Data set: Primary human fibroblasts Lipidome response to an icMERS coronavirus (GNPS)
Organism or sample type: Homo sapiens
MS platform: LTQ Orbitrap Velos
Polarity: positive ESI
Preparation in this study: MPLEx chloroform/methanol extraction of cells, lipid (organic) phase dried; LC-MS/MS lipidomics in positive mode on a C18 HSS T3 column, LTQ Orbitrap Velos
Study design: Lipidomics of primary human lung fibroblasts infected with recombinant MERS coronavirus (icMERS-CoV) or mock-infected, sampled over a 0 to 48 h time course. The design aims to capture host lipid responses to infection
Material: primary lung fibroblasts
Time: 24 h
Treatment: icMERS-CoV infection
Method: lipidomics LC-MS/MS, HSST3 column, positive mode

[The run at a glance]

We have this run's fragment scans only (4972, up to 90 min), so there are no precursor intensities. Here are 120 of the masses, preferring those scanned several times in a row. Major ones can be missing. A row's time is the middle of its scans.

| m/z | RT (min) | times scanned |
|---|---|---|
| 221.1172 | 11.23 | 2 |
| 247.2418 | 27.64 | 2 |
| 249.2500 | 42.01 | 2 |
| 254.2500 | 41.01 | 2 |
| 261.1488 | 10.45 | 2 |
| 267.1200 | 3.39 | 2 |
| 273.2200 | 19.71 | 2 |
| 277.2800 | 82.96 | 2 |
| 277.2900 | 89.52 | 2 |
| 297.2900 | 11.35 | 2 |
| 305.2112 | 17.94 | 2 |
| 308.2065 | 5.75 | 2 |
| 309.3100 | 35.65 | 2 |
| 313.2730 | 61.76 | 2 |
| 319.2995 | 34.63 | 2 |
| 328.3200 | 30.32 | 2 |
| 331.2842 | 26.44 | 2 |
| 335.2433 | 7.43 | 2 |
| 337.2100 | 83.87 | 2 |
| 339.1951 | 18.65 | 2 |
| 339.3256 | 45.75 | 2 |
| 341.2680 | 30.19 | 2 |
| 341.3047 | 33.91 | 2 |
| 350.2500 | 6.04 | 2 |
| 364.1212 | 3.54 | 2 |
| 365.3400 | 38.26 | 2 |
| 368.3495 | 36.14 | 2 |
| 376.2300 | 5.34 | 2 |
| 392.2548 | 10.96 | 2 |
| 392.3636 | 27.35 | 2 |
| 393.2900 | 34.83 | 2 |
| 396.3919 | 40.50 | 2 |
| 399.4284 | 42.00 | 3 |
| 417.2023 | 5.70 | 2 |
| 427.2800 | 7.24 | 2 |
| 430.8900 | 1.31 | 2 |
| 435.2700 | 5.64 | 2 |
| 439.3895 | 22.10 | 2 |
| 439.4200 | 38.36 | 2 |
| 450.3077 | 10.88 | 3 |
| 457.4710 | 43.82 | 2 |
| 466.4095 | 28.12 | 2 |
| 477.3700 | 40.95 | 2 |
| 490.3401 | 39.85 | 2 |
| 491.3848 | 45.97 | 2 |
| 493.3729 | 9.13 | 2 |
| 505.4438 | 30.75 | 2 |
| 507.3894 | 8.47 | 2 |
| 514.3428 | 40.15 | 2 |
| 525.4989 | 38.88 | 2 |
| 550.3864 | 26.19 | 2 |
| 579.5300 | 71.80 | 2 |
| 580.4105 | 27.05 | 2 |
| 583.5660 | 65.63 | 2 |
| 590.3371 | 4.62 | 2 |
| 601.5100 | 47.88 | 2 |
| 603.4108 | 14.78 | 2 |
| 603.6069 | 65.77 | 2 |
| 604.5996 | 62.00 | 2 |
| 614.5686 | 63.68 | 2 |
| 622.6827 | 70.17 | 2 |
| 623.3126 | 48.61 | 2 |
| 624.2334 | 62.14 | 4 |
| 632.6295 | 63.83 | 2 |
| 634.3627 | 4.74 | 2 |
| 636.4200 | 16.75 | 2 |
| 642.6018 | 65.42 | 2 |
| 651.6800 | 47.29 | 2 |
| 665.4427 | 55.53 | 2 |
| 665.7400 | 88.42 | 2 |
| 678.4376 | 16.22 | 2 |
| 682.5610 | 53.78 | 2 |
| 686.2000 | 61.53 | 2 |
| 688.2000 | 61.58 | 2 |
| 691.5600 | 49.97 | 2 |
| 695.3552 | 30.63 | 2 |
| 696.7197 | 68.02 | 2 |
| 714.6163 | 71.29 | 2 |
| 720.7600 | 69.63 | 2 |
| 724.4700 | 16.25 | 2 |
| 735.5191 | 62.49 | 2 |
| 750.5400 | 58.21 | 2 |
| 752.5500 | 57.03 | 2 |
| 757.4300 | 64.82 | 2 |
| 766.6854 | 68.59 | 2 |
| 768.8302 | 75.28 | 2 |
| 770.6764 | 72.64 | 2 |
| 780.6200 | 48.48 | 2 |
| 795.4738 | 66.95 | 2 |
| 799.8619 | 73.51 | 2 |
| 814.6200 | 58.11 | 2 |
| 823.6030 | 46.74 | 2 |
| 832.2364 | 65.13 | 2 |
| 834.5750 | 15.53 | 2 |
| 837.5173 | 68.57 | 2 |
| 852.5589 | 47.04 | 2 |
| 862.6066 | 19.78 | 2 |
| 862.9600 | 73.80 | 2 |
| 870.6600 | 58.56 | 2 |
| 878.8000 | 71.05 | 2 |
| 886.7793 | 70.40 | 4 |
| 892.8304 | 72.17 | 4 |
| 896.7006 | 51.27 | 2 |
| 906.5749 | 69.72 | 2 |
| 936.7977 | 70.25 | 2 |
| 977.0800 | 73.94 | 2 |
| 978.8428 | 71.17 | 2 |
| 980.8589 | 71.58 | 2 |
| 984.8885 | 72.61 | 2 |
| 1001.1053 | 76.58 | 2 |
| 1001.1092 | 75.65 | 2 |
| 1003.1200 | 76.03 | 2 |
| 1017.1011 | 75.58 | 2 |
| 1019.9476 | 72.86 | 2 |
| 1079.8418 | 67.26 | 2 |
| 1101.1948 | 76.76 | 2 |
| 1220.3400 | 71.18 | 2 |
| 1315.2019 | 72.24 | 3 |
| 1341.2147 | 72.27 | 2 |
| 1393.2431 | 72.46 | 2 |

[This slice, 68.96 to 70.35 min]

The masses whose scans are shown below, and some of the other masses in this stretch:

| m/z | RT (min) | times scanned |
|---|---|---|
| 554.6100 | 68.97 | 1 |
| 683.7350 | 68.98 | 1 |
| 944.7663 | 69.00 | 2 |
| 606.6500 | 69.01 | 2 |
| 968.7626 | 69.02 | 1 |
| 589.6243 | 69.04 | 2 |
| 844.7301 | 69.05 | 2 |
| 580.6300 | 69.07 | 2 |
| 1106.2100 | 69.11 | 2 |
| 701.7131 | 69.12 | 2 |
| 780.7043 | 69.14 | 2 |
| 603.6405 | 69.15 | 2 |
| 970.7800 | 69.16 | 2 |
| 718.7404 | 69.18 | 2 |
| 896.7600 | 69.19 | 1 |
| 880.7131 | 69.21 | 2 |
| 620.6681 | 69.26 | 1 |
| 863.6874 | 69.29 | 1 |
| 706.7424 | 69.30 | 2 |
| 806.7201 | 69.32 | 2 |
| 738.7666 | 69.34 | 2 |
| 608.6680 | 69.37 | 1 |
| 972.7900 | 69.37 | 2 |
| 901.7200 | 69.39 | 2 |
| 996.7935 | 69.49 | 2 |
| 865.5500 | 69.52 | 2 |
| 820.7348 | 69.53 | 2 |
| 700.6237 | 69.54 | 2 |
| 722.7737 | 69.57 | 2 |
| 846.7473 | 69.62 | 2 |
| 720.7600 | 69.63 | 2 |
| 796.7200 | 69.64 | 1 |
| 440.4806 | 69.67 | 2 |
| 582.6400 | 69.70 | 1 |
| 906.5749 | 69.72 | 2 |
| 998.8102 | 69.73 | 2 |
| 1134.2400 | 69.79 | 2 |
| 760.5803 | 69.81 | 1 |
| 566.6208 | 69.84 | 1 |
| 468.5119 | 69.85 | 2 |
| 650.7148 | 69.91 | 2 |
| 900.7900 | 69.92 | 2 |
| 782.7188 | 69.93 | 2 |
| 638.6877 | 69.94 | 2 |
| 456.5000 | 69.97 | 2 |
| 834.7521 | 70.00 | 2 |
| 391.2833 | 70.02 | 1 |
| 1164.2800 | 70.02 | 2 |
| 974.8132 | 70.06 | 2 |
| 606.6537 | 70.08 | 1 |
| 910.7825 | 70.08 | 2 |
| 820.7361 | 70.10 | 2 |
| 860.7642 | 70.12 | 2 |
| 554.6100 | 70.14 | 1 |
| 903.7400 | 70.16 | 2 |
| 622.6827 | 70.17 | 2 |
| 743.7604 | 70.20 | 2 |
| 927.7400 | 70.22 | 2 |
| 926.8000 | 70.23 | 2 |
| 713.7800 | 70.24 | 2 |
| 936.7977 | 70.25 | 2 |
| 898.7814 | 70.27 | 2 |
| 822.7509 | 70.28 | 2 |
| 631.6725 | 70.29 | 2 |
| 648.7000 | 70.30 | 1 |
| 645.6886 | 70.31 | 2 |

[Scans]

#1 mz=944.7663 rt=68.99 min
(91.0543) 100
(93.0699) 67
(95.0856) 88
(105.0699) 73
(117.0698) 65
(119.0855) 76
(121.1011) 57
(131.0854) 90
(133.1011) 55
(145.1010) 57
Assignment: Ion C61H102NO6+, likely [M+NH4]+ of C61H98O6; structure open.
Peak assignments:
145.1010 C11H13+
133.1011 C10H13+
131.0854 C10H11+
121.1011 C9H13+
119.0855 C9H11+
117.0698 C9H9+
105.0699 C8H9+
95.0856 C7H11+
93.0699 C7H9+
91.0543 C7H7+

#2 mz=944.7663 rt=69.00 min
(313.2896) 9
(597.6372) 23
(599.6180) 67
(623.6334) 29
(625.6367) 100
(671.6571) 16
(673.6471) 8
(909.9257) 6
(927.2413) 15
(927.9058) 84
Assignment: Ion formula probably C61H102NO6+.
Peak assignments:
673.6471 C45H85O3+
671.6571 C42H87O5+
623.6334 C41H83O3+
599.6180 C42H79O+
597.6372 C43H81+
313.2896 C23H37+

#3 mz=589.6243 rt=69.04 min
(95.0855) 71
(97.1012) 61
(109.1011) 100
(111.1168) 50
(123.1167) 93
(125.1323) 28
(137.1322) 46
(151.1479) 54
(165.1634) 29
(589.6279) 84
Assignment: Ion formula probably C41H81O+.
Peak assignments:
589.6279 C41H81O+ (precursor)
165.1634 C12H21+
151.1479 C11H19+
137.1322 C10H17+
125.1323 C9H17+
123.1167 C9H15+
111.1168 C8H15+
109.1011 C8H13+
97.1012 C7H13+
95.0855 C7H11+

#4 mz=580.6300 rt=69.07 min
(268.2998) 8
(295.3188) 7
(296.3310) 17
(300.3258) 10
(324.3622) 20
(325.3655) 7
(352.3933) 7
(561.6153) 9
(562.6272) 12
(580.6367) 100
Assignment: Composition C39H82NO+; not identified further.
Peak assignments:
580.6367 C39H82NO+ (precursor)
562.6272 C39H80N+ (H2O lost)
352.3933 C24H50N+
324.3622 C22H46N+
300.3258 C19H42NO+
296.3310 C20H42N+
268.2998 C18H38N+

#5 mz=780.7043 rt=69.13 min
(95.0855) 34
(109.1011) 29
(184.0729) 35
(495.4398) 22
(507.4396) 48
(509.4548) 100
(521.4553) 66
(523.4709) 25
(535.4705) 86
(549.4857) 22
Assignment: triacylglycerol; TG 45:1; C48H90O6; [M+NH4]+. Sum composition; the individual chains are not resolved.
Peak assignments:
549.4857 C35H65O4+
535.4705 C34H63O4+
523.4709 C33H63O4+
521.4553 C33H61O4+
509.4548 C32H61O4+
507.4396 C32H59O4+
495.4398 C31H59O4+
109.1011 C8H13+
95.0855 C7H11+

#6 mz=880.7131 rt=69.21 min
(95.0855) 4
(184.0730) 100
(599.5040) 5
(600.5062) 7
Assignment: [M+H]+ of PC O-44:4, C52H98NO7P (rule-based lipid annotation). Only the total of carbons and double bonds is known.
Peak assignments:
600.5062 C35H71NO4P+
599.5040 C39H67O4+
184.0730 C5H15NO4P+
95.0855 C7H11+

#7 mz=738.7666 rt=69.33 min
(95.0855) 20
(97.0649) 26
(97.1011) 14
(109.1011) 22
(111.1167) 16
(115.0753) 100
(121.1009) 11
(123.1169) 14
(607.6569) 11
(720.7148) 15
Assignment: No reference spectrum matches. Ranked ion formulas (unconfirmed): C48H100NO3+, score 0.31. Small ions: 123.1169 C9H15+, 111.1167 C8H15+, 97.1011 C7H13+.

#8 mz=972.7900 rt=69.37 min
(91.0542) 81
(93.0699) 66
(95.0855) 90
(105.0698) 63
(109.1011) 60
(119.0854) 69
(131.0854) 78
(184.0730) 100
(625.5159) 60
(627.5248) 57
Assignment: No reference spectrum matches. Formula: undetermined.

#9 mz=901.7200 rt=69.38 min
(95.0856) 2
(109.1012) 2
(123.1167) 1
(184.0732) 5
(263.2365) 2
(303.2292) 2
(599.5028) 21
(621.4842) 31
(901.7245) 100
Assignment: Ion formula probably C57H98NaO6+.
Peak assignments:
901.7245 C57H98NaO6+ (precursor)
123.1167 C9H15+
109.1012 C8H13+
95.0856 C7H11+

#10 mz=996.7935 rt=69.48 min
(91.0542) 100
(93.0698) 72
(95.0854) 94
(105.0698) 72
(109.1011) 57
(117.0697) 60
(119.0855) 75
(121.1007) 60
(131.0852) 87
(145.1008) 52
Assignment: C65H102O6, seen as [M+NH4]+: TG 62:12.
Peak assignments:
145.1008 C11H13+
131.0852 C10H11+
121.1007 C9H13+
119.0855 C9H11+
117.0697 C9H9+
109.1011 C8H13+
105.0698 C8H9+
95.0854 C7H11+
93.0698 C7H9+
91.0542 C7H7+

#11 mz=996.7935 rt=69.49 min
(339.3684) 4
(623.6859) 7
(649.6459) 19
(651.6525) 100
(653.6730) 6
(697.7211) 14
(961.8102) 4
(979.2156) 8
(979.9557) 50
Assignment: Composition C65H106NO6+; not identified further. A better scan would help confirm this.
Peak assignments:
697.7211 C49H93O+
649.6459 C43H85O3+

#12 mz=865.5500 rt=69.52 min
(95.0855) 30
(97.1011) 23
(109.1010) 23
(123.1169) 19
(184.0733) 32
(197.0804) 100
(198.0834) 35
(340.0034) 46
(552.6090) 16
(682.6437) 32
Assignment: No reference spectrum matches. Formula: undetermined. Small ions: 123.1169 C9H15+, 97.1011 C7H13+.

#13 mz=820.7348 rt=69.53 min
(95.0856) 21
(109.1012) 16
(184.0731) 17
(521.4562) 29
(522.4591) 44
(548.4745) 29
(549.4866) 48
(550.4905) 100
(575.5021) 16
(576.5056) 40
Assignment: [M+NH4]+ of TG 48:2, C51H94O6 (rule-based lipid annotation). Only the total of carbons and double bonds is known.
Peak assignments:
575.5021 C37H67O4+
549.4866 C35H65O4+
521.4562 C33H61O4+
109.1012 C8H13+
95.0856 C7H11+

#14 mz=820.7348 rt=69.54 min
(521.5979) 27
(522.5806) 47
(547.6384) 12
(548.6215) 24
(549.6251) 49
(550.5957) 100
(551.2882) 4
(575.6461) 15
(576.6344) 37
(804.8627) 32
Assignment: Composition C51H98NO6+; not identified further. Class: Glycerolipids. A better scan would help confirm this.
Peak assignments:
575.6461 C41H83+
550.5957 C37H76NO+
521.5979 C37H77+

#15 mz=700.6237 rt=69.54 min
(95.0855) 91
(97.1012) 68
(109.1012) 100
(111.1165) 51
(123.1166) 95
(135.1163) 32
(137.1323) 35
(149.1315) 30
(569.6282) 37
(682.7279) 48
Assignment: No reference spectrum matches. Ranked ion formulas (unconfirmed): C45H82NO4+, score 0.27. Small ions: 111.1165 C8H15+, 109.1012 C8H13+, 97.1012 C7H13+.

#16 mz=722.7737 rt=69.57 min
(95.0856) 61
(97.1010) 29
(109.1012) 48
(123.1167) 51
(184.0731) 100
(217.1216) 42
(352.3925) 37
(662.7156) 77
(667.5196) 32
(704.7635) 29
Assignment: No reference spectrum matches. Formula: undetermined. Precursor loses H2O to 704.7635. Small ions: 97.1010 C7H13+, 95.0856 C7H11+.

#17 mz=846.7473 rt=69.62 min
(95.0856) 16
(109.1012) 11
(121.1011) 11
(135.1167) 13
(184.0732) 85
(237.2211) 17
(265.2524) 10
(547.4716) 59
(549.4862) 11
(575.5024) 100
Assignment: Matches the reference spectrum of TG 50:3: C53H96O6, ion [M+NH4]+.
Peak assignments:
575.5024 C37H67O4+
549.4862 C35H65O4+
547.4716 C35H63O4+
265.2524 C18H33O+
237.2211 C16H29O+
135.1167 C10H15+
121.1011 C9H13+
109.1012 C8H13+
95.0856 C7H11+

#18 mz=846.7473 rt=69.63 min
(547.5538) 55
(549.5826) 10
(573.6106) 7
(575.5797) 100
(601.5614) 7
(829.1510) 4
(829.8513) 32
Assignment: Ion C53H100NO6+, likely [M+NH4]+ of C53H96O6; structure open. A better scan would help confirm this.
Peak assignments:
575.5797 C39H75O2+

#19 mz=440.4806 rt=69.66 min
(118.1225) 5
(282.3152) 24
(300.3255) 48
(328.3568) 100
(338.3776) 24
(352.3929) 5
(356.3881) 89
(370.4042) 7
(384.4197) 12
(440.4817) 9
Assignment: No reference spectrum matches. Ranked ion formulas (unconfirmed): C29H62NO+, score 0.59. If right, neutral C29H61NO, [M+H]+. Under C29H62NO+: peaks explained: 384.4197 C25H54NO+, 370.4042 C24H52NO+, 356.3881 C23H50NO+, 352.3929 C24H50N+, 338.3776 C23H48N+, 328.3568 C21H46NO+, 300.3255 C19H42NO+, 282.3152 C19H40N+, 118.1225 C6H16NO+. Precursor loses C4H8 to 384.4197.

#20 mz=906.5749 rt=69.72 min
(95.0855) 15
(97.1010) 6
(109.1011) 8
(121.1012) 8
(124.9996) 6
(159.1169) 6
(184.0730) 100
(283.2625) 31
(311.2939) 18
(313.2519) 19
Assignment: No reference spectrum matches. Formula: undetermined. Small ions: 159.1169 C12H15+, 97.1010 C7H13+.

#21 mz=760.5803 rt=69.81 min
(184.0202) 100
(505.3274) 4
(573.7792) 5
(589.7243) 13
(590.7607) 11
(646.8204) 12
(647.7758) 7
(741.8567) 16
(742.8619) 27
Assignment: Ion formula probably C42H83NO8P+.

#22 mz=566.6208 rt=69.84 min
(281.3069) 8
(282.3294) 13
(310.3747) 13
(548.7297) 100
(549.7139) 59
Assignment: Composition C38H80NO+; not identified further. A better scan would help confirm this.

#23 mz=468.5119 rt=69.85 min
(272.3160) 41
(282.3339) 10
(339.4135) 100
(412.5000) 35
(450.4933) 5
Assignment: Composition C31H66NO+; not identified further. A better scan would help confirm this. Some main peaks are unassigned, so the spectrum may be mixed.

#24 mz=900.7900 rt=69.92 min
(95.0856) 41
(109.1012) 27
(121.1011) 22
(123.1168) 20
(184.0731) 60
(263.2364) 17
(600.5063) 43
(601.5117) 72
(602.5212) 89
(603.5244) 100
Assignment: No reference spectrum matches. Formula: undetermined. Small ions: 95.0856 C7H11+.

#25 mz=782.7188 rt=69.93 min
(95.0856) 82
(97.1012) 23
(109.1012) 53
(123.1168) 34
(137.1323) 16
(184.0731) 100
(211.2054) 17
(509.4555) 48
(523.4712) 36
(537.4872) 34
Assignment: triacylglycerol; TG 45:0; C48H92O6; [M+NH4]+.
Peak assignments:
537.4872 C34H65O4+
523.4712 C33H63O4+
509.4555 C32H61O4+
211.2054 C14H27O+
137.1323 C10H17+
123.1168 C9H15+
109.1012 C8H13+
97.1012 C7H13+
95.0856 C7H11+

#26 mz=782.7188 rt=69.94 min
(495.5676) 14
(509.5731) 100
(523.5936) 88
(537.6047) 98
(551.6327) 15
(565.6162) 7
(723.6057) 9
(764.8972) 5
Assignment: Ion formula probably C48H96NO6+.

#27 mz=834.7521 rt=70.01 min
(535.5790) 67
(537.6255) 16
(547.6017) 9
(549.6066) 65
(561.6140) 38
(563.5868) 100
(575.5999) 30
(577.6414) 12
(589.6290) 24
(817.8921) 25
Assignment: Composition C52H100NO6+; not identified further. A better scan would help confirm this.

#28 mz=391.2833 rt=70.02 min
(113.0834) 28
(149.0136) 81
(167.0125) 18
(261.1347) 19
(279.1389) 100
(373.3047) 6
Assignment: Ion formula probably C24H39O4+. A better scan would help confirm this. Some main peaks are unassigned, so the spectrum may be mixed.

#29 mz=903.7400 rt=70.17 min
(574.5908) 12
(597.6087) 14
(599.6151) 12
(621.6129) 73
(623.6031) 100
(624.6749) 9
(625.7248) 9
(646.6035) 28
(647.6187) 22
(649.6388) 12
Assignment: Ion C57H100NaO6+, likely [M+Na]+ of C57H100O6; structure open. Class: Glycerolipids. A better scan would help confirm this.
Peak assignments:
647.6187 C46H79O+
621.6129 C41H81O3+

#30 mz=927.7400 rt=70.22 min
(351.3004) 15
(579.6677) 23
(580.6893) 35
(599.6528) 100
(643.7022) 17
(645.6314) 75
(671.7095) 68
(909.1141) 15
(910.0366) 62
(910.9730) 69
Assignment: Ion formula probably C59H100NaO6+.
Peak assignments:
599.6528 C43H83+

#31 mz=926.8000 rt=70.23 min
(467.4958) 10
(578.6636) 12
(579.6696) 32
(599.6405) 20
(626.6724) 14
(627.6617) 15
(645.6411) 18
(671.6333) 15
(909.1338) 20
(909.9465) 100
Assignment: Ion formula probably C59H106NO6+. What was isolated is the M+2 isotope of that ion.

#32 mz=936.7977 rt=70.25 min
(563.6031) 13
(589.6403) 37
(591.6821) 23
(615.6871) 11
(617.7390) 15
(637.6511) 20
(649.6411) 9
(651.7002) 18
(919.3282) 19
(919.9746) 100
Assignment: Ion formula probably C60H106NO6+.

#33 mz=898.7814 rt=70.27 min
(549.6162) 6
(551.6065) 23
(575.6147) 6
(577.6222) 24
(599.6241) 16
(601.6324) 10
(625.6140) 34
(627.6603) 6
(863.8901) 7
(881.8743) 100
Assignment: Ion formula probably C57H104NO6+.

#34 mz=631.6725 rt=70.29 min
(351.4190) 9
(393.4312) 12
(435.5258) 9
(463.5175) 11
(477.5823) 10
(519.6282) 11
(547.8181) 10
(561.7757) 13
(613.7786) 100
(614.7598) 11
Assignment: Composition C44H87O+; not identified further. This ion alone may not settle the call.

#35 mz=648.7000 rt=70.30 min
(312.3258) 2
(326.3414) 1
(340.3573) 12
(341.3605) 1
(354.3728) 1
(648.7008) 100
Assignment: [M+H]+ of C44H89NO; a weak lead is N-docosyldocosanamide, CCCCCCCCCCCCCCCCCCCCCCNC(=O)CCCCCCCCCCCCCCCCCCCCC or something close to it.
Peak assignments:
648.7008 C44H90NO+ (precursor)
354.3728 C23H48NO+
340.3573 C22H46NO+
326.3414 C21H44NO+
312.3258 C20H42NO+

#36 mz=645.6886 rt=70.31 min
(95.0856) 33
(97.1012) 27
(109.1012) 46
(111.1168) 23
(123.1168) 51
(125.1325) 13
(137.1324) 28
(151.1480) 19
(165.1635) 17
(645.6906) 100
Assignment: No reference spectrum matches. Ranked ion formulas (unconfirmed): C45H89O+, score 0.21. Small ions: 125.1325 C9H17+, 111.1168 C8H15+, 97.1012 C7H13+, 95.0856 C7H11+.

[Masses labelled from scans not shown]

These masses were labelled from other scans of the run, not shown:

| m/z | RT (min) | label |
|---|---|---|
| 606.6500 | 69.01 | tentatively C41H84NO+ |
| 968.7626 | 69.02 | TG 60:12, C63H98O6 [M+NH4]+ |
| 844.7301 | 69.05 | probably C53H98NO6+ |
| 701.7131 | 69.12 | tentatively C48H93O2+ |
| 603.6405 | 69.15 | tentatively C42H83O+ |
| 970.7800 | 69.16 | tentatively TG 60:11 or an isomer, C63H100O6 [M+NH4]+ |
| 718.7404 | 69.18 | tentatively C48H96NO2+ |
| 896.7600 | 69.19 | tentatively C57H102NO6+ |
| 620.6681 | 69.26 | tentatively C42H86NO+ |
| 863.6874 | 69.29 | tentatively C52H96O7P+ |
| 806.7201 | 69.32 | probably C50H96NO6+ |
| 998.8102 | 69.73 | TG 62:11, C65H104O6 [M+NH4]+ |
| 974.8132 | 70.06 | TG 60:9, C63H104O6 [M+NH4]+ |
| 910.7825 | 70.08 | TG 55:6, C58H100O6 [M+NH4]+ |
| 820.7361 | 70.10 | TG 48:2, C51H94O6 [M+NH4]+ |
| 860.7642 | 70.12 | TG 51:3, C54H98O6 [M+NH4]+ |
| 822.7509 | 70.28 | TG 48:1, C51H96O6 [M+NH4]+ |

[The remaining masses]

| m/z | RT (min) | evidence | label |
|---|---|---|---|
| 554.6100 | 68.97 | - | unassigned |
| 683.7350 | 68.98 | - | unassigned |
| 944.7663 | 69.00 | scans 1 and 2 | probably C61H98O6 [M+NH4]+ |
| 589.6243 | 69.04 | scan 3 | tentatively C41H81O+ |
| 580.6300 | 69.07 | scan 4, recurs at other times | C39H82NO+ (perhaps background, or a peak's tail) |
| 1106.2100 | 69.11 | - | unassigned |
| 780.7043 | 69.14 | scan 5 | TG 45:1, C48H90O6 [M+NH4]+ |
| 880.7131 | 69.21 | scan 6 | PC O-44:4, C52H98NO7P [M+H]+ |
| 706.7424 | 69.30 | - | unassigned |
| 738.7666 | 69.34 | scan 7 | unassigned |
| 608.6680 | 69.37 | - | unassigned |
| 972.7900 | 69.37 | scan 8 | unassigned |
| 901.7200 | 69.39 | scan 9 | tentatively C57H98NaO6+ |
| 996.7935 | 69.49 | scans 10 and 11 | putatively TG 62:12, C65H102O6 [M+NH4]+ |
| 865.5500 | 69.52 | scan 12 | unassigned |
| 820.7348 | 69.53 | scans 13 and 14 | TG 48:2, C51H94O6 [M+NH4]+ |
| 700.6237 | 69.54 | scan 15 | unassigned |
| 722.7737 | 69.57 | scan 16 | unassigned |
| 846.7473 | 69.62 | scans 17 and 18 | putatively TG 50:3, C53H96O6 [M+NH4]+ |
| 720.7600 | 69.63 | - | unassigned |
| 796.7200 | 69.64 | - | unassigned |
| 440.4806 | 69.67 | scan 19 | unassigned |
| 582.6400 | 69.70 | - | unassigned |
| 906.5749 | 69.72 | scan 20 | unassigned |
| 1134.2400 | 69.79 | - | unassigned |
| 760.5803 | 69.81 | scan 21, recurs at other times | tentatively C42H83NO8P+ (perhaps background, or a peak's tail) |
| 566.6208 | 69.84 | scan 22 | probably C38H80NO+ |
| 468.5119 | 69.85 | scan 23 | probably C31H66NO+ (the spectrum may be mixed) |
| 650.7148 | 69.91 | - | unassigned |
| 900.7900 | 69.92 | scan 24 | unassigned |
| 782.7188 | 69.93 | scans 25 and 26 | TG 45:0, C48H92O6 [M+NH4]+ |
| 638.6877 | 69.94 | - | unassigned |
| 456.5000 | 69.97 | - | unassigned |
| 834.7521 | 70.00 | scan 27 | probably C52H100NO6+ |
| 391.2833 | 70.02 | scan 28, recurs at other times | tentatively C24H39O4+ (the spectrum may be mixed) (perhaps background, or a peak's tail) |
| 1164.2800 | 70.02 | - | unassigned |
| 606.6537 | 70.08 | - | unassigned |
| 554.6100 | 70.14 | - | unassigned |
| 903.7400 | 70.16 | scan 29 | probably C57H100O6 [M+Na]+ |
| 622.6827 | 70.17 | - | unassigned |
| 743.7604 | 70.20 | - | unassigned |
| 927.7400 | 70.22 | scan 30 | tentatively C59H100NaO6+ |
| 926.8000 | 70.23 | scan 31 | perhaps an isotope peak of C59H106NO6+ |
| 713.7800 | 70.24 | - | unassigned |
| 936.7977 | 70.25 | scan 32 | tentatively C60H106NO6+ |
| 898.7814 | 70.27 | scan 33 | tentatively C57H104NO6+ |
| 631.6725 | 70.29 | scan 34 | probably C44H87O+ |
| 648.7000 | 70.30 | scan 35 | tentatively N-docosyldocosanamide or an isomer, C44H89NO [M+H]+ |
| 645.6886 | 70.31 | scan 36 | unassigned |